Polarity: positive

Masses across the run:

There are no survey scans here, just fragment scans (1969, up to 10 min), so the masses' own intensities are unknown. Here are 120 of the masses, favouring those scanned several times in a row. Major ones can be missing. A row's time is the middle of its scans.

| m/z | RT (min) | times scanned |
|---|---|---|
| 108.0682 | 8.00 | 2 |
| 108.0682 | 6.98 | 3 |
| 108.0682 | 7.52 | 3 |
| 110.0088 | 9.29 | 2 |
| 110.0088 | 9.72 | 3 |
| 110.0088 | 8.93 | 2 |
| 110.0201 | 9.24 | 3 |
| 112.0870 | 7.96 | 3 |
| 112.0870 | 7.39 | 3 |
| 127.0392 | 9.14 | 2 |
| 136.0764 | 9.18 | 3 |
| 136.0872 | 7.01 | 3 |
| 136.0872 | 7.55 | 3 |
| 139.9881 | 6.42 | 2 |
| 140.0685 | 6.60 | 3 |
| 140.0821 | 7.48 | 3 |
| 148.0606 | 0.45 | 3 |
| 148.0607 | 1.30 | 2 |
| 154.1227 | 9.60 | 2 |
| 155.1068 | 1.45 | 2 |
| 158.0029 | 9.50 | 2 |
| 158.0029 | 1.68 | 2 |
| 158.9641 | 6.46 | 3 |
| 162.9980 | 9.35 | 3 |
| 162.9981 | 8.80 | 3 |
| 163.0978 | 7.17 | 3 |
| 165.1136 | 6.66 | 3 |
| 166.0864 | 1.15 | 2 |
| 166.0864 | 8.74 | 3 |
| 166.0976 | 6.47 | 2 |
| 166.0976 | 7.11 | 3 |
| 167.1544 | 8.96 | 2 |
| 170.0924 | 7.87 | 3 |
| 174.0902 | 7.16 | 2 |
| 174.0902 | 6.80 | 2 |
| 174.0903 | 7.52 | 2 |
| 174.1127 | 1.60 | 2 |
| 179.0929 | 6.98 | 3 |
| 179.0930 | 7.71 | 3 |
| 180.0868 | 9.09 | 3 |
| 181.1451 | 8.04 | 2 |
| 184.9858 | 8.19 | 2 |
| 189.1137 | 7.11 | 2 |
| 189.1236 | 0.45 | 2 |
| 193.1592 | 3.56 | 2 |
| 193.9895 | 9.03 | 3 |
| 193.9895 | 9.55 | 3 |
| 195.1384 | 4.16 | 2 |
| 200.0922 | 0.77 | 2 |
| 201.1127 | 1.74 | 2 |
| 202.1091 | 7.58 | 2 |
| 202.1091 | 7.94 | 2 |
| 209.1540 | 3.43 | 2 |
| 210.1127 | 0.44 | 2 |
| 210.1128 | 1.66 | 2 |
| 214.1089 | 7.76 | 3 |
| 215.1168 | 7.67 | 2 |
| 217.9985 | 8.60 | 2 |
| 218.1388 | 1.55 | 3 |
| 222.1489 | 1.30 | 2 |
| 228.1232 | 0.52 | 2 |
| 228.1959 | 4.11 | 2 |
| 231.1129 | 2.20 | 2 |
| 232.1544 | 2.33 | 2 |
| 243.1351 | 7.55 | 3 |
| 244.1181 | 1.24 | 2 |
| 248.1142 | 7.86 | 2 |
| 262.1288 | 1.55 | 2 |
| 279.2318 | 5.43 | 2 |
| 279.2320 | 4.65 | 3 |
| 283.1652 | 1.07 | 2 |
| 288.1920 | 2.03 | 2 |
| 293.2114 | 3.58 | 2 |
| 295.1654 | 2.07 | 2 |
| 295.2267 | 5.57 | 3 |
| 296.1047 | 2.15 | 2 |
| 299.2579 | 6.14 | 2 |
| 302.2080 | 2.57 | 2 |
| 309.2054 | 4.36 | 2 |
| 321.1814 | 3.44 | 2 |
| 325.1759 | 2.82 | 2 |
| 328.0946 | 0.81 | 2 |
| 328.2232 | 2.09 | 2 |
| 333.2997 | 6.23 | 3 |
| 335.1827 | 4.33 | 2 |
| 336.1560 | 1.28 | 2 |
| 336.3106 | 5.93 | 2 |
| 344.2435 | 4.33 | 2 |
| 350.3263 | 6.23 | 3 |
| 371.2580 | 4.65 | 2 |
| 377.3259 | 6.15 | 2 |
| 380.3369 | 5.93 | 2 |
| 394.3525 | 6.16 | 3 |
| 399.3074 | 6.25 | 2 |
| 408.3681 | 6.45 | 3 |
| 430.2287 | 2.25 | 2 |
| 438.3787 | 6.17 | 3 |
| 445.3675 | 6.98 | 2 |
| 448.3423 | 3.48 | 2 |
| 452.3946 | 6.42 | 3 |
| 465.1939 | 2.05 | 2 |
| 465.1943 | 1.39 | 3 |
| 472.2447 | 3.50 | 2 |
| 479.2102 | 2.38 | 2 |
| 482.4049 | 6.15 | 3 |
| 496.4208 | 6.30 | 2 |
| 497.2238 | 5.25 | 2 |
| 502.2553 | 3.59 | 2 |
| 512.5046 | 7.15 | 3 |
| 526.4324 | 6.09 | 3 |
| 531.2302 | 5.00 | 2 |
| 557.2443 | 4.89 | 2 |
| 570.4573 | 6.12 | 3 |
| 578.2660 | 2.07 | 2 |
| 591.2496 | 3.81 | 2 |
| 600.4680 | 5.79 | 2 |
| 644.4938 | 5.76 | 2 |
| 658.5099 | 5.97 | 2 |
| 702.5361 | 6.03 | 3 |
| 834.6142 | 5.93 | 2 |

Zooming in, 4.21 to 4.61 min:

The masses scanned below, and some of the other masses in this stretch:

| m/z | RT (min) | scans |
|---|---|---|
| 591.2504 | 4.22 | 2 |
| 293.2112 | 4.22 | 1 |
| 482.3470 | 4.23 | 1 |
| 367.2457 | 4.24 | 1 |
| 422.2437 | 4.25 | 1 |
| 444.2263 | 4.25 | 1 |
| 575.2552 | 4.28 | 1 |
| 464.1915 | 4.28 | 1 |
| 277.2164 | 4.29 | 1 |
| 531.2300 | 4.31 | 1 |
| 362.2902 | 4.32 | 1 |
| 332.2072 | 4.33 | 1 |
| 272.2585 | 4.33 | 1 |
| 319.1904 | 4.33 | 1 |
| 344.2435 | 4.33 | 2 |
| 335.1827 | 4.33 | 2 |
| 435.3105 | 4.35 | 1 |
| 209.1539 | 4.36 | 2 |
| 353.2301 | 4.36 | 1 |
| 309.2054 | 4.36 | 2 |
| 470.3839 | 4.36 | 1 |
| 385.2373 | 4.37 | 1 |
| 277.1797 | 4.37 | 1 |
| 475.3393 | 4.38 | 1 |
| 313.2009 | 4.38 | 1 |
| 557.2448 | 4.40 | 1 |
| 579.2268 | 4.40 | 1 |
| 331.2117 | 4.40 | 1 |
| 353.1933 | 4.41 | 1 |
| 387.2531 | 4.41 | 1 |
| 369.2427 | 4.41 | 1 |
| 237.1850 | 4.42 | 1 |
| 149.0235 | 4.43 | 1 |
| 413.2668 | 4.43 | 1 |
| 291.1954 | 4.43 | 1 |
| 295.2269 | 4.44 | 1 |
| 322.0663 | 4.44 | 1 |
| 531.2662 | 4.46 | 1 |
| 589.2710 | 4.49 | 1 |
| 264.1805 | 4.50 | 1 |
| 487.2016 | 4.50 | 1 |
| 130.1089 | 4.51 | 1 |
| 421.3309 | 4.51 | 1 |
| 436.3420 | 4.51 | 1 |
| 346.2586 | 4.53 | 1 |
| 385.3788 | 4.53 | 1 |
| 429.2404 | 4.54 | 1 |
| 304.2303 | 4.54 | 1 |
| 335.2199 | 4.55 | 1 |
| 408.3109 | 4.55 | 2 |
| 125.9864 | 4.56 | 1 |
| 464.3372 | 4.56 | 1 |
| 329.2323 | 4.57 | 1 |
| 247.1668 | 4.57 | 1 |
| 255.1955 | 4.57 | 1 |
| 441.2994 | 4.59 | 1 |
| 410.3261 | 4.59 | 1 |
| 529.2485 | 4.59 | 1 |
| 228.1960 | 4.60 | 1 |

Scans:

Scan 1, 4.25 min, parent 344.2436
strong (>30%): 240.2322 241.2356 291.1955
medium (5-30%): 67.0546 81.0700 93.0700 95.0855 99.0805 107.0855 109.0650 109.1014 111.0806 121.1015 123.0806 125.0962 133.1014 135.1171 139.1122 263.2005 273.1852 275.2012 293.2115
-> Composition C18H34NO5+; not identified further.
Peak assignments: 291.1955 C18H27O3+ (2 H2O + NH3 lost) | 273.1852 C18H25O2+ | 263.2005 C17H27O2+ | 240.2322 C15H30NO+ | 139.1122 C9H15O+ | 135.1171 C10H15+ | 133.1014 C10H13+ | 125.0962 C8H13O+ | 123.0806 C8H11O+ | 121.1015 C9H13+ | 111.0806 C7H11O+ | 109.1014 C8H13+ | 109.0650 C7H9O+ | 107.0855 C8H11+ | 99.0805 C6H11O+ | 95.0855 C7H11+ | 93.0700 C7H9+ | 81.0700 C6H9+ | 67.0546 C5H7+

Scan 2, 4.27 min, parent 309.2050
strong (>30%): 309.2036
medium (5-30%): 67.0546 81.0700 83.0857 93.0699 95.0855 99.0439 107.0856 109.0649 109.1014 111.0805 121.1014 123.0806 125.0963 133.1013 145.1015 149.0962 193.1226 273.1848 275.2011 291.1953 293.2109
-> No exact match. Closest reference: FA 18:3;O2 ([M+H-H2O]+ 293.2111), shifted by +15.9949 (+O). That gives C18H29O4+. The formula is firmer than the structure.
Peak assignments: 309.2036 C18H29O4+ (precursor) | 291.1953 C18H27O3+ (H2O lost) | 193.1226 C12H17O2+ | 149.0962 C10H13O+ | 145.1015 C11H13+ | 133.1013 C10H13+ | 125.0963 C8H13O+ | 123.0806 C8H11O+ | 121.1014 C9H13+ | 111.0805 C7H11O+ | 109.1014 C8H13+ | 109.0649 C7H9O+ | 107.0856 C8H11+ | 99.0439 C5H7O2+ | 95.0855 C7H11+ | 93.0699 C7H9+ | 83.0857 C6H11+ | 81.0700 C6H9+ | 67.0546 C5H7+

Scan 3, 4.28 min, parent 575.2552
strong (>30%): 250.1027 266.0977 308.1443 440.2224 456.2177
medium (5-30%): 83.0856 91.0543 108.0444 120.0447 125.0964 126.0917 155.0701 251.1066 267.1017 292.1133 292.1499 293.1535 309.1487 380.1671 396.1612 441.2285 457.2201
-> Tentatively CC(C)c1c(C(=O)N(O)c2ccccc2)c(-c2ccccc2)c(-c2ccc(F)cc2)n1CCC(O)CC(O)CC(=O)O or a related isomer (C33H35FN2O6, [M+H]+).
Peak assignments: 380.1671 C23H23FNO3+ | 293.1535 C20H21O2+ | 292.1499 C20H19FN+ | 250.1027 C17H13FN+ | 155.0701 C8H11O3+ | 126.0917 C7H12NO+ | 125.0964 C8H13O+ | 108.0444 C6H6NO+ | 91.0543 C7H7+ | 83.0856 C6H11+

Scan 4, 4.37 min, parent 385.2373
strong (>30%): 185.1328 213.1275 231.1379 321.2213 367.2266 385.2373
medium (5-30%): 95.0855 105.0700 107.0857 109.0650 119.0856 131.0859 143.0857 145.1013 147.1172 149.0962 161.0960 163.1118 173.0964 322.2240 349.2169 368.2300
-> Composition C24H33O4+; not identified further.
Peak assignments: 385.2373 C24H33O4+ (precursor) | 367.2266 C24H31O3+ (H2O lost) | 349.2169 C24H29O2+ (2 H2O lost) | 321.2213 C23H29O+ (CH2O2 + H2O lost) | 231.1379 C15H19O2+ | 213.1275 C15H17O+ | 185.1328 C14H17+ | 173.0964 C12H13O+ | 163.1118 C11H15O+ | 161.0960 C11H13O+ | 149.0962 C10H13O+ | 147.1172 C11H15+ | 145.1013 C11H13+ | 143.0857 C11H11+ | 131.0859 C10H11+ | 119.0856 C9H11+ | 109.0650 C7H9O+ | 107.0857 C8H11+ | 105.0700 C8H9+ | 95.0855 C7H11+
Ranked candidates for C24H32O4 [M+H]+: CC(CCC(=O)O)C1CCC2C3C=CC4=CC(=O)CCC4(C)C3CC(=O)C12C (0.24) | something else (0.76)

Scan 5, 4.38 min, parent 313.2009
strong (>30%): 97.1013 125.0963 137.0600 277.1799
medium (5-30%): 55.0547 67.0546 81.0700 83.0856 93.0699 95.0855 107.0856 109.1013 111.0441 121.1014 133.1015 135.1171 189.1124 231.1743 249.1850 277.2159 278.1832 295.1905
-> Ion C17H29O5+, likely [M+H]+ of C17H28O5; structure open.
Peak assignments: 295.1905 C17H27O4+ (H2O lost) | 277.1799 C17H25O3+ (2 H2O lost) | 249.1850 C16H25O2+ (CH2O2 + H2O lost) | 231.1743 C16H23O+ | 189.1124 C9H17O4+ | 137.0600 C8H9O2+ | 135.1171 C10H15+ | 133.1015 C10H13+ | 125.0963 C8H13O+ | 121.1014 C9H13+ | 111.0441 C6H7O2+ | 109.1013 C8H13+ | 107.0856 C8H11+ | 97.1013 C7H13+ | 95.0855 C7H11+ | 93.0699 C7H9+ | 83.0856 C6H11+ | 81.0700 C6H9+ | 67.0546 C5H7+ | 55.0547 C4H7+
Ranked candidates for C17H28O5 [M+H]+: 11-(2-hydroxy-3,4-dimethyl-5-oxofuran-2-yl)undecanoic acid, CC1=C(C)C(O)(CCCCCCCCCCC(=O)O)OC1=O (0.46) | something else (0.54)

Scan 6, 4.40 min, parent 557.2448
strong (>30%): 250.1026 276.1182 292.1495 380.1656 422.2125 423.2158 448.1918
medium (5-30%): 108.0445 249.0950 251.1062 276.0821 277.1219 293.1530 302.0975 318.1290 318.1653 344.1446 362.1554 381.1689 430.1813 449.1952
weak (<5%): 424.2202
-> Tentatively O-Hydroxyatorvastatin lactone, CC(C)c1c(C(=O)Nc2ccccc2O)c(-c2ccccc2)c(-c2ccc(F)cc2)n1CCC1CC(O)CC(=O)O1 or a related isomer (C33H33FN2O5, [M+H]+).
Peak assignments: 318.1653 C22H21FN+ | 292.1495 C20H19FN+ | 276.1182 C19H15FN+ | 250.1026 C17H13FN+ | 108.0445 C6H6NO+
Ranked candidates for C33H33FN2O5 [M+H]+: O-Hydroxyatorvastatin lactone, CC(C)c1c(C(=O)Nc2ccccc2O)c(-c2ccccc2)c(-c2ccc(F)cc2)n1CCC1CC(O)CC(=O)O1 (0.14) | P-Hydroxyatorvastatin lactone, CC(C)c1c(C(=O)Nc2ccc(O)cc2)c(-c2ccccc2)c(-c2ccc(F)cc2)n1CCC1CC(O)CC(=O)O1 (0.09) | something else (0.77)

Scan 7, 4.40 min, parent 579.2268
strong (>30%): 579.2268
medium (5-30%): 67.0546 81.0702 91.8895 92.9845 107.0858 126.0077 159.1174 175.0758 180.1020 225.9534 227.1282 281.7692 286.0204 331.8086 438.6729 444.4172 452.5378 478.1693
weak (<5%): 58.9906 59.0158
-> Comes out with scan 6, and the two masses fit one molecule, C33H33FN2O5, as [M+H]+ there and [M+Na]+ here. That would make the ion C33H33FN2NaO5+.
Peak assignments: 579.2268 C33H33FN2NaO5+ (precursor) | 478.1693 C30H23FN2O3+• | 227.1282 C12H19O4+ | 180.1020 C10H14NO2+ | 107.0858 C8H11+ | 81.0702 C6H9+ | 67.0546 C5H7+ | 58.9906 HFNaO+

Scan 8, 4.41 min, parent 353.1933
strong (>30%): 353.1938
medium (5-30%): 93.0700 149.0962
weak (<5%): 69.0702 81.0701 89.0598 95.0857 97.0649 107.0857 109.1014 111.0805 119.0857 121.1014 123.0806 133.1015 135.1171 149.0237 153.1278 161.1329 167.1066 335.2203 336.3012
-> Ion C17H30NaO6+, likely [M+Na]+ of C17H30O6; structure open. This ion alone may not settle the call.
Peak assignments: 353.1938 C17H30NaO6+ (precursor) | 167.1066 C10H15O2+ | 161.1329 C12H17+ | 153.1278 C10H17O+ | 149.0962 C10H13O+ | 149.0237 C8H5O3+ | 135.1171 C10H15+ | 133.1015 C10H13+ | 123.0806 C8H11O+ | 121.1014 C9H13+ | 119.0857 C9H11+ | 111.0805 C7H11O+ | 109.1014 C8H13+ | 107.0857 C8H11+ | 97.0649 C6H9O+ | 95.0857 C7H11+ | 93.0700 C7H9+ | 89.0598 C4H9O2+ | 81.0701 C6H9+ | 69.0702 C5H9+

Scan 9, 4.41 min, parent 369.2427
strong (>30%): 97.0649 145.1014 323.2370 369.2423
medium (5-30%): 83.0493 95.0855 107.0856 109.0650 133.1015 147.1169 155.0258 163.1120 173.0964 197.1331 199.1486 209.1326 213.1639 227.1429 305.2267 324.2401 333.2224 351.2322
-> Composition C24H33O3+; not identified further.
Peak assignments: 369.2423 C24H33O3+ (precursor) | 351.2322 C24H31O2+ (H2O lost) | 333.2224 C24H29O+ (2 H2O lost) | 323.2370 C23H31O+ (CH2O2 lost) | 305.2267 C23H29+ (CH2O2 + H2O lost) | 227.1429 C16H19O+ | 213.1639 C16H21+ | 209.1326 C16H17+ | 199.1486 C15H19+ | 197.1331 C15H17+ | 173.0964 C12H13O+ | 163.1120 C11H15O+ | 147.1169 C11H15+ | 145.1014 C11H13+ | 133.1015 C10H13+ | 109.0650 C7H9O+ | 107.0856 C8H11+ | 97.0649 C6H9O+ | 95.0855 C7H11+ | 83.0493 C5H7O+

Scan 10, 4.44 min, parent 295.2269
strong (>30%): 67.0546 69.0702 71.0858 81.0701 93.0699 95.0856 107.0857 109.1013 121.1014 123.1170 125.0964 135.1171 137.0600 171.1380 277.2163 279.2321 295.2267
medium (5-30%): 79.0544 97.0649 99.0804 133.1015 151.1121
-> Composition C18H31O3+; not identified further.
Peak assignments: 295.2267 C18H31O3+ (precursor) | 277.2163 C18H29O2+ (H2O lost) | 171.1380 C10H19O2+ | 151.1121 C10H15O+ | 137.0600 C8H9O2+ | 135.1171 C10H15+ | 133.1015 C10H13+ | 125.0964 C8H13O+ | 123.1170 C9H15+ | 121.1014 C9H13+ | 109.1013 C8H13+ | 107.0857 C8H11+ | 99.0804 C6H11O+ | 97.0649 C6H9O+ | 95.0856 C7H11+ | 93.0699 C7H9+ | 81.0701 C6H9+ | 79.0544 C6H7+ | 71.0858 C5H11+ | 69.0702 C5H9+ | 67.0546 C5H7+

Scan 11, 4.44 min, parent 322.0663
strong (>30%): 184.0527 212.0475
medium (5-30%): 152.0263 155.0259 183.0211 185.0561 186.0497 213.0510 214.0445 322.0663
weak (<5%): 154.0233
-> [M+H]+, C16H16ClNO2S, COC(=O)C(c1ccccc1Cl)N1CCc2sccc2C1, Clopidogrel [level 2] Regioisomers cannot be ruled out by MS2.
Peak assignments: 322.0663 C16H17ClNO2S+ (precursor) | 214.0445 C10H13ClNS+ | 212.0475 C10H11ClNO2+ | 186.0497 C12H10S+• | 184.0527 C9H11ClNO+ | 183.0211 C9H8ClO2+ (piece *C(C(=O)OC)c1ccccc1Cl) | 155.0259 C8H8ClO+ | 152.0263 C8H7ClN+

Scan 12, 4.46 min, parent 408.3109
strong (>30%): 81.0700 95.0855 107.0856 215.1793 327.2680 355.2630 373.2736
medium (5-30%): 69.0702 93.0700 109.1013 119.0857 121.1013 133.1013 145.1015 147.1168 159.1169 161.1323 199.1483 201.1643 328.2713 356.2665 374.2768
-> Composition C24H42NO4+; not identified further.
Peak assignments: 373.2736 C24H37O3+ (H2O + NH3 lost) | 355.2630 C24H35O2+ (2 H2O + NH3 lost) | 327.2680 C23H35O+ | 215.1793 C16H23+ | 201.1643 C15H21+ | 199.1483 C15H19+ | 161.1323 C12H17+ | 159.1169 C12H15+ | 147.1168 C11H15+ | 145.1015 C11H13+ | 133.1013 C10H13+ | 121.1013 C9H13+ | 119.0857 C9H11+ | 109.1013 C8H13+ | 107.0856 C8H11+ | 95.0855 C7H11+ | 93.0700 C7H9+ | 81.0700 C6H9+ | 69.0702 C5H9+

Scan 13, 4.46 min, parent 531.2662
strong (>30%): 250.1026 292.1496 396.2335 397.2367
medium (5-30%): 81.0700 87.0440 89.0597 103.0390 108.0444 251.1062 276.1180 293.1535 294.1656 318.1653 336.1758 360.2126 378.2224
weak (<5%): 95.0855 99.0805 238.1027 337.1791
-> Ion C32H36FN2O4+, likely [M+H]+ of C32H35FN2O4; structure open. Class: Pyrroles.
Peak assignments: 360.2126 C25H27FN+ | 318.1653 C22H21FN+ | 294.1656 C20H21FN+ | 292.1496 C20H19FN+ | 276.1180 C19H15FN+ | 250.1026 C17H13FN+ | 238.1027 C16H13FN+ | 108.0444 C6H6NO+ | 103.0390 C4H7O3+ | 99.0805 C6H11O+ | 95.0855 C7H11+ | 87.0440 C4H7O2+ | 81.0700 C6H9+
Ranked candidates for C32H35FN2O4 [M+H]+: CC(O)CC(O)CCn1c(-c2ccc(F)cc2)c(-c2ccccc2)c(C(=O)Nc2ccc(O)cc2)c1C(C)C (in silico) (0.13) | CC(O)CC(O)CCn1c(-c2ccc(F)cc2)c(-c2ccccc2)c(C(=O)Nc2ccccc2O)c1C(C)C (in silico) (0.07) | something else (0.80)

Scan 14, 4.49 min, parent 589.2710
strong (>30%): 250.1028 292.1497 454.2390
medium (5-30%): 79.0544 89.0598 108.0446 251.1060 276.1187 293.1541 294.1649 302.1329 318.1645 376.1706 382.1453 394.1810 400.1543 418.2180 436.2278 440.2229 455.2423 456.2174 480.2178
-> Ion C34H38FN2O6+, likely [M+H]+ of C34H37FN2O6; structure open.
Peak assignments: 400.1543 C25H22NO4+ | 318.1645 C22H21FN+ | 294.1649 C20H21FN+ | 292.1497 C20H19FN+ | 276.1187 C19H15FN+ | 250.1028 C17H13FN+ | 108.0446 C6H6NO+ | 79.0544 C6H7+
Ranked candidates for C34H37FN2O6 [M+H]+: COC(=O)CC(O)CC(O)CCn1c(-c2ccc(F)cc2)c(-c2ccccc2)c(C(=O)Nc2ccc(O)cc2)c1C(C)C (in silico) (0.06) | COC(=O)CC(O)CC(O)CCn1c(-c2ccc(F)cc2)c(-c2ccccc2)c(C(=O)Nc2ccccc2O)c1C(C)C (in silico) (0.06) | something else (0.88)

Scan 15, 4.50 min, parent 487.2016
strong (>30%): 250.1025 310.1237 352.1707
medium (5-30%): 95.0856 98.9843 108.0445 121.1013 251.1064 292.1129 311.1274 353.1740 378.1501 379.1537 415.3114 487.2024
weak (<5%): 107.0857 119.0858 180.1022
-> Ion C29H28FN2O4+, likely [M+H]+ of C29H27FN2O4; structure open.
Peak assignments: 487.2024 C29H28FN2O4+ (precursor) | 250.1025 C17H13FN+ | 180.1022 C10H14NO2+ | 121.1013 C9H13+ | 119.0858 C9H11+ | 108.0445 C6H6NO+ | 107.0857 C8H11+ | 95.0856 C7H11+
Ranked candidates for C29H27FN2O4 [M+H]+: CC(C)c1c(C(=O)Nc2ccc(O)cc2)c(-c2ccccc2)c(-c2ccc(F)cc2)n1CCC(=O)O (in silico) (0.22) | something else (0.78)

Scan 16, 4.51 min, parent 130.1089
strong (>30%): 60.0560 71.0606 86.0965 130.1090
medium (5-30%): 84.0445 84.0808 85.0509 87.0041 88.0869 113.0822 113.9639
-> Ion C4H12N5+, likely [M+H]+ of C4H11N5; structure open.
Peak assignments: 130.1090 C4H12N5+ (precursor) | 113.0822 C4H9N4+ (NH3 lost) | 88.0869 C3H10N3+ (CH2N2 lost) | 71.0606 C3H7N2+ (CH5N3 lost)

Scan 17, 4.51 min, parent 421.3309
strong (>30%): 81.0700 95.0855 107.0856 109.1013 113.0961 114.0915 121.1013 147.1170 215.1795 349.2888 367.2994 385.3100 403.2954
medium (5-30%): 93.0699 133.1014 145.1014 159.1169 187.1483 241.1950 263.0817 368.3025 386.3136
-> Composition C26H45O4+; not identified further.
Peak assignments: 385.3100 C26H41O2+ (2 H2O lost) | 367.2994 C26H39O+ (3 H2O lost) | 349.2888 C26H37+ | 215.1795 C16H23+ | 187.1483 C14H19+ | 159.1169 C12H15+ | 147.1170 C11H15+ | 145.1014 C11H13+ | 133.1014 C10H13+ | 121.1013 C9H13+ | 113.0961 C7H13O+ | 109.1013 C8H13+ | 107.0856 C8H11+ | 95.0855 C7H11+ | 93.0699 C7H9+ | 81.0700 C6H9+

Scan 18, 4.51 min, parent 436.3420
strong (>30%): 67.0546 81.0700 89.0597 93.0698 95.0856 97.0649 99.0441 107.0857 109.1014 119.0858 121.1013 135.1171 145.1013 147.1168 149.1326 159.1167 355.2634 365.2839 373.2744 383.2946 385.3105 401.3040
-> Ion C26H46NO4+, likely [M+NH4]+ of C26H42O4; structure open.
Peak assignments: 401.3040 C26H41O3+ (H2O + NH3 lost) | 383.2946 C26H39O2+ (2 H2O + NH3 lost) | 373.2744 C24H37O3+ | 365.2839 C26H37O+ | 355.2634 C24H35O2+ | 159.1167 C12H15+ | 149.1326 C11H17+ | 147.1168 C11H15+ | 145.1013 C11H13+ | 135.1171 C10H15+ | 121.1013 C9H13+ | 119.0858 C9H11+ | 109.1014 C8H13+ | 107.0857 C8H11+ | 99.0441 C5H7O2+ | 97.0649 C6H9O+ | 95.0856 C7H11+ | 93.0698 C7H9+ | 81.0700 C6H9+ | 67.0546 C5H7+

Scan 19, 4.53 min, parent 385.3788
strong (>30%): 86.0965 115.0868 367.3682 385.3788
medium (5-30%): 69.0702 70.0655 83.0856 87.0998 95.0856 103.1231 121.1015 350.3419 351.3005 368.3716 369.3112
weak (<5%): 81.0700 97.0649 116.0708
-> Ion C23H49N2O2+, likely [M+H]+ of C23H48N2O2; structure open.
Peak assignments: 385.3788 C23H49N2O2+ (precursor) | 367.3682 C23H47N2O+ (H2O lost) | 350.3419 C23H44NO+ (H2O + NH3 lost) | 121.1015 C9H13+ | 116.0708 C5H10NO2+ | 115.0868 C5H11N2O+ | 103.1231 C5H15N2+ | 97.0649 C6H9O+ | 95.0856 C7H11+ | 86.0965 C5H12N+ | 83.0856 C6H11+ | 81.0700 C6H9+ | 70.0655 C4H8N+ | 69.0702 C5H9+
Ranked candidates for C23H48N2O2 [M+H]+: CCCCCCC(O)CCCCCCCCCCC(=O)NCCCCCN (in silico) (0.06) | CCCCCCCCC(O)CCCCCCCCC(=O)NCCCCCN (in silico) (0.03) | CCCCCCCCCCCC(O)CCCCCC(=O)NCCCCCN (in silico) (0.03) | CCCCCCCCCC(O)CCCCCCCC(=O)NCCCCCN (in silico) (0.03) | something else (0.85)

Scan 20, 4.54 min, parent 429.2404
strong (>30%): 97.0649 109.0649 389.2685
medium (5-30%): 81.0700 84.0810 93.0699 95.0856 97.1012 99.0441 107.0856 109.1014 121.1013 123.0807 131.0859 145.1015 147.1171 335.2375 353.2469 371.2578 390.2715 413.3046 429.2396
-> By mass alone: 147.1171 C11H15+, 145.1015 C11H13+, 131.0859 C10H11+, 123.0807 C8H11O+, 121.1013 C9H13+, 109.1014 C8H13+, 109.0649 C7H9O+, 107.0856 C8H11+, 99.0441 C5H7O2+, 97.1012 C7H13+, 97.0649 C6H9O+, 95.0856 C7H11+, 93.0699 C7H9+, 84.0810 C5H10N+, 81.0700 C6H9+. Formula: undetermined. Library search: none.

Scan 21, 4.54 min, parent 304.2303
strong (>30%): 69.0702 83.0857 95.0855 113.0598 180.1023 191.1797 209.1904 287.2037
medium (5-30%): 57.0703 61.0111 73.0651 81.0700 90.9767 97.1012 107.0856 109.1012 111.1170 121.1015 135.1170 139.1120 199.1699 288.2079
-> Ion formula probably C16H34NO2S+.
Peak assignments: 287.2037 C16H31O2S+ (NH3 lost) | 209.1904 C14H25O+ | 199.1699 C12H23O2+ | 191.1797 C14H23+ | 139.1120 C9H15O+ | 135.1170 C10H15+ | 121.1015 C9H13+ | 113.0598 C6H9O2+ | 111.1170 C8H15+ | 109.1012 C8H13+ | 107.0856 C8H11+ | 97.1012 C7H13+ | 95.0855 C7H11+ | 83.0857 C6H11+ | 81.0700 C6H9+ | 73.0651 C4H9O+ | 69.0702 C5H9+ | 61.0111 C2H5S+ | 57.0703 C4H9+

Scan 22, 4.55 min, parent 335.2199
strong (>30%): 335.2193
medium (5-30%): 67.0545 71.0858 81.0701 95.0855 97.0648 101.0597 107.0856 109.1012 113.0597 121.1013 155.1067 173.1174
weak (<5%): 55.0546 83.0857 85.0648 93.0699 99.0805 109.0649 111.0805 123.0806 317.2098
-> Ion formula probably C18H32NaO4+. This scan alone may not settle the call.
Peak assignments: 335.2193 C18H32NaO4+ (precursor) | 317.2098 C18H30NaO3+ (H2O lost) | 173.1174 C9H17O3+ | 155.1067 C9H15O2+ | 123.0806 C8H11O+ | 121.1013 C9H13+ | 113.0597 C6H9O2+ | 111.0805 C7H11O+ | 109.1012 C8H13+ | 109.0649 C7H9O+ | 107.0856 C8H11+ | 101.0597 C5H9O2+ | 99.0805 C6H11O+ | 97.0648 C6H9O+ | 95.0855 C7H11+ | 93.0699 C7H9+ | 85.0648 C5H9O+ | 83.0857 C6H11+ | 81.0701 C6H9+ | 71.0858 C5H11+ | 67.0545 C5H7+ | 55.0546 C4H7+

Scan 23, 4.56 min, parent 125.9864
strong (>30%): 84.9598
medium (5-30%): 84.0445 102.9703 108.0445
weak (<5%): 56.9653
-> Reads as calcium adduct ion (CaC3H4NO2+).

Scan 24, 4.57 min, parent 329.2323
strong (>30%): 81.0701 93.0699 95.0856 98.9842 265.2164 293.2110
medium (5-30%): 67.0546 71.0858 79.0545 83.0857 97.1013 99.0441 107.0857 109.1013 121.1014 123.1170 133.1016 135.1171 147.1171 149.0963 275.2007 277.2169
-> Composition C18H33O5+; not identified further.
Peak assignments: 293.2110 C18H29O3+ (2 H2O lost) | 275.2007 C18H27O2+ (3 H2O lost) | 265.2164 C17H29O2+ (CH2O2 + H2O lost) | 149.0963 C10H13O+ | 147.1171 C11H15+ | 135.1171 C10H15+ | 133.1016 C10H13+ | 123.1170 C9H15+ | 121.1014 C9H13+ | 109.1013 C8H13+ | 107.0857 C8H11+ | 99.0441 C5H7O2+ | 97.1013 C7H13+ | 95.0856 C7H11+ | 93.0699 C7H9+ | 83.0857 C6H11+ | 81.0701 C6H9+ | 79.0545 C6H7+ | 71.0858 C5H11+ | 67.0546 C5H7+

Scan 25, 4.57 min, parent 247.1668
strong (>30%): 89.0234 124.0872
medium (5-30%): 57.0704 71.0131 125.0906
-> Composition C14H24NaO2+; not identified further. This ion alone may not settle the call.

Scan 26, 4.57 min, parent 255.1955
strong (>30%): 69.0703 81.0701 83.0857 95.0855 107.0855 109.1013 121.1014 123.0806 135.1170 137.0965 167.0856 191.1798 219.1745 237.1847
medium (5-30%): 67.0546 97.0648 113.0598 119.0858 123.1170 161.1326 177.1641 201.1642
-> Ion C15H27O3+, likely [M+H]+ of C15H26O3; structure open.
Peak assignments: 237.1847 C15H25O2+ (H2O lost) | 219.1745 C15H23O+ (2 H2O lost) | 201.1642 C15H21+ (3 H2O lost) | 191.1798 C14H23+ (CH2O2 + H2O lost) | 177.1641 C13H21+ (C2H6O3 lost) | 161.1326 C12H17+ | 137.0965 C9H13O+ | 135.1170 C10H15+ | 123.1170 C9H15+ | 123.0806 C8H11O+ | 121.1014 C9H13+ | 119.0858 C9H11+ | 113.0598 C6H9O2+ | 109.1013 C8H13+ | 107.0855 C8H11+ | 97.0648 C6H9O+ | 95.0855 C7H11+ | 83.0857 C6H11+ | 81.0701 C6H9+ | 69.0703 C5H9+ | 67.0546 C5H7+

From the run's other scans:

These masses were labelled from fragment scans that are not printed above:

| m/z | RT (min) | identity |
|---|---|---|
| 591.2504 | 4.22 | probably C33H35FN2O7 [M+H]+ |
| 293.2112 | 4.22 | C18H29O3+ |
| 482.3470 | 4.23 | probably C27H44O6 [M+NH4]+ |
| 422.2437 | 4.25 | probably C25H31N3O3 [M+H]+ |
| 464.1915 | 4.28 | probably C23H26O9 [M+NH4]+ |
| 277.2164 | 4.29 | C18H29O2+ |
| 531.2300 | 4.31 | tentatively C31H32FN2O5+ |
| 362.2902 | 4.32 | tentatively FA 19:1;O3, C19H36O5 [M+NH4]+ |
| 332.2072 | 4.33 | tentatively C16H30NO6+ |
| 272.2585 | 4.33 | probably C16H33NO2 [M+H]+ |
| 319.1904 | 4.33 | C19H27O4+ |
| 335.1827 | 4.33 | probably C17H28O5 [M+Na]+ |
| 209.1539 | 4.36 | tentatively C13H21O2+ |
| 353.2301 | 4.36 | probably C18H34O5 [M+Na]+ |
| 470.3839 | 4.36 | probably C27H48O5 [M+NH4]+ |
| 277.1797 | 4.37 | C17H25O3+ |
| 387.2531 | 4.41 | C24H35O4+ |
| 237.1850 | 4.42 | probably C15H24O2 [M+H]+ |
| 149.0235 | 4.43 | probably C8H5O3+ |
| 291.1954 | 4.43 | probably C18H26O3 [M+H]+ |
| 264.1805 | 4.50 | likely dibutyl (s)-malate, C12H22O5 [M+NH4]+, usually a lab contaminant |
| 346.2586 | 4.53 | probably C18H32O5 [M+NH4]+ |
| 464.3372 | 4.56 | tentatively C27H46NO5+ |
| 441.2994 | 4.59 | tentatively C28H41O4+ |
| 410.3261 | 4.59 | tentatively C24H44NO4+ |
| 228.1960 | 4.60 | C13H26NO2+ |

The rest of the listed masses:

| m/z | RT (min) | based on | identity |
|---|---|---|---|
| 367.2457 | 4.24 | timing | probably [M+Na]+ of the molecule that gives 362.2902 (tentatively FA 19:1;O3) |
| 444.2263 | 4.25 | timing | probably [M+Na]+ of the molecule that gives 422.2437 (C25H31N3O3) |
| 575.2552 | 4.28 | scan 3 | tentatively CC(C)c1c(C(=O)N(O)c2ccccc2)c(-c2ccccc2)c(-c2ccc(F)cc2)n1CCC(O)CC(O)CC(=O)O or an isomer, C33H35FN2O6 [M+H]+ |
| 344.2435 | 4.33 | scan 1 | C18H34NO5+ |
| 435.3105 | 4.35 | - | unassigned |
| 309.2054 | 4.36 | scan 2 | C18H29O4+ |
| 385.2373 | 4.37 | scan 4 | C24H33O4+ |
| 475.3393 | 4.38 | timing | probably [M+Na]+ of the molecule that gives 470.3839 (C27H48O5) |
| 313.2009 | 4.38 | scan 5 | probably C17H28O5 [M+H]+ |
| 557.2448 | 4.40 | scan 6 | tentatively O-Hydroxyatorvastatin lactone or an isomer, C33H33FN2O5 [M+H]+ |
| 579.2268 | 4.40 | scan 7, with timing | probably [M+Na]+ of the molecule that gives 557.2448 (tentatively O-Hydroxyatorvastatin lactone or an isomer) |
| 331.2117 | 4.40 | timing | probably [M+H]+ of the molecule that gives 353.1933 (C17H30O6) |
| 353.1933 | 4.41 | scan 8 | probably C17H30O6 [M+Na]+ |
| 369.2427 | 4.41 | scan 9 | C24H33O3+ |
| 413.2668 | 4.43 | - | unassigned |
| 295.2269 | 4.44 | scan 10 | C18H31O3+ |
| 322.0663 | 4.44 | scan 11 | putatively Clopidogrel, C16H16ClNO2S [M+H]+ |
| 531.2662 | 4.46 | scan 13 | probably C32H35FN2O4 [M+H]+ |
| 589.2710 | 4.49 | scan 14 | probably C34H37FN2O6 [M+H]+ |
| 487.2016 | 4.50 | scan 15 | probably C29H27FN2O4 [M+H]+ |
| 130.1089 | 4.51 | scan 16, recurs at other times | probably C4H11N5 [M+H]+ (perhaps background, or a peak's tail) |
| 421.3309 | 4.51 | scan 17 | C26H45O4+ |
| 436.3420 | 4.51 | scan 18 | probably C26H42O4 [M+NH4]+ |
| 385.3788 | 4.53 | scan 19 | probably C23H48N2O2 [M+H]+ |
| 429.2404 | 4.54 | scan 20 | unassigned |
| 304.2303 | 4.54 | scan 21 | tentatively C16H34NO2S+ |
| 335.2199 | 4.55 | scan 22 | tentatively C18H32NaO4+ |
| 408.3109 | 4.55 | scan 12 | C24H42NO4+ |
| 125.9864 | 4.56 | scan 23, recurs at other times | probably a calcium adduct ion (perhaps background, or a peak's tail) |
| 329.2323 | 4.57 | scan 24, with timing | probably [M+H]+ of the molecule that gives 346.2586 (C18H32O5) |
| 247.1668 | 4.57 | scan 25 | probably C14H24NaO2+ |
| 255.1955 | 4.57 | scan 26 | probably C15H26O3 [M+H]+ |
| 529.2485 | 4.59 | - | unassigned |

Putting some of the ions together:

- At 4.25 min, 2 masses probably come from one molecule, C25H31N3O3: 422.2437 [M+H]+ and 444.2263 [M+Na]+.
- At 4.32 min, 2 masses probably come from one molecule, tentatively FA 19:1;O3 (C19H36O5): 362.2902 [M+NH4]+ and 367.2457 [M+Na]+.
- At 4.36 min, 2 masses probably come from one molecule, C27H48O5: 470.3839 [M+NH4]+ and 475.3393 [M+Na]+.
- At 4.40 min, 2 masses probably come from one molecule, tentatively O-Hydroxyatorvastatin lactone or an isomer (C33H33FN2O5): 557.2448 [M+H]+ and 579.2268 [M+Na]+.
- At 4.41 min, 2 masses probably come from one molecule, C17H30O6: 353.1933 [M+Na]+ and 331.2117 [M+H]+.
- At 4.53 min, 2 masses probably come from one molecule, C18H32O5: 346.2586 [M+NH4]+ and 329.2323 [M+H]+.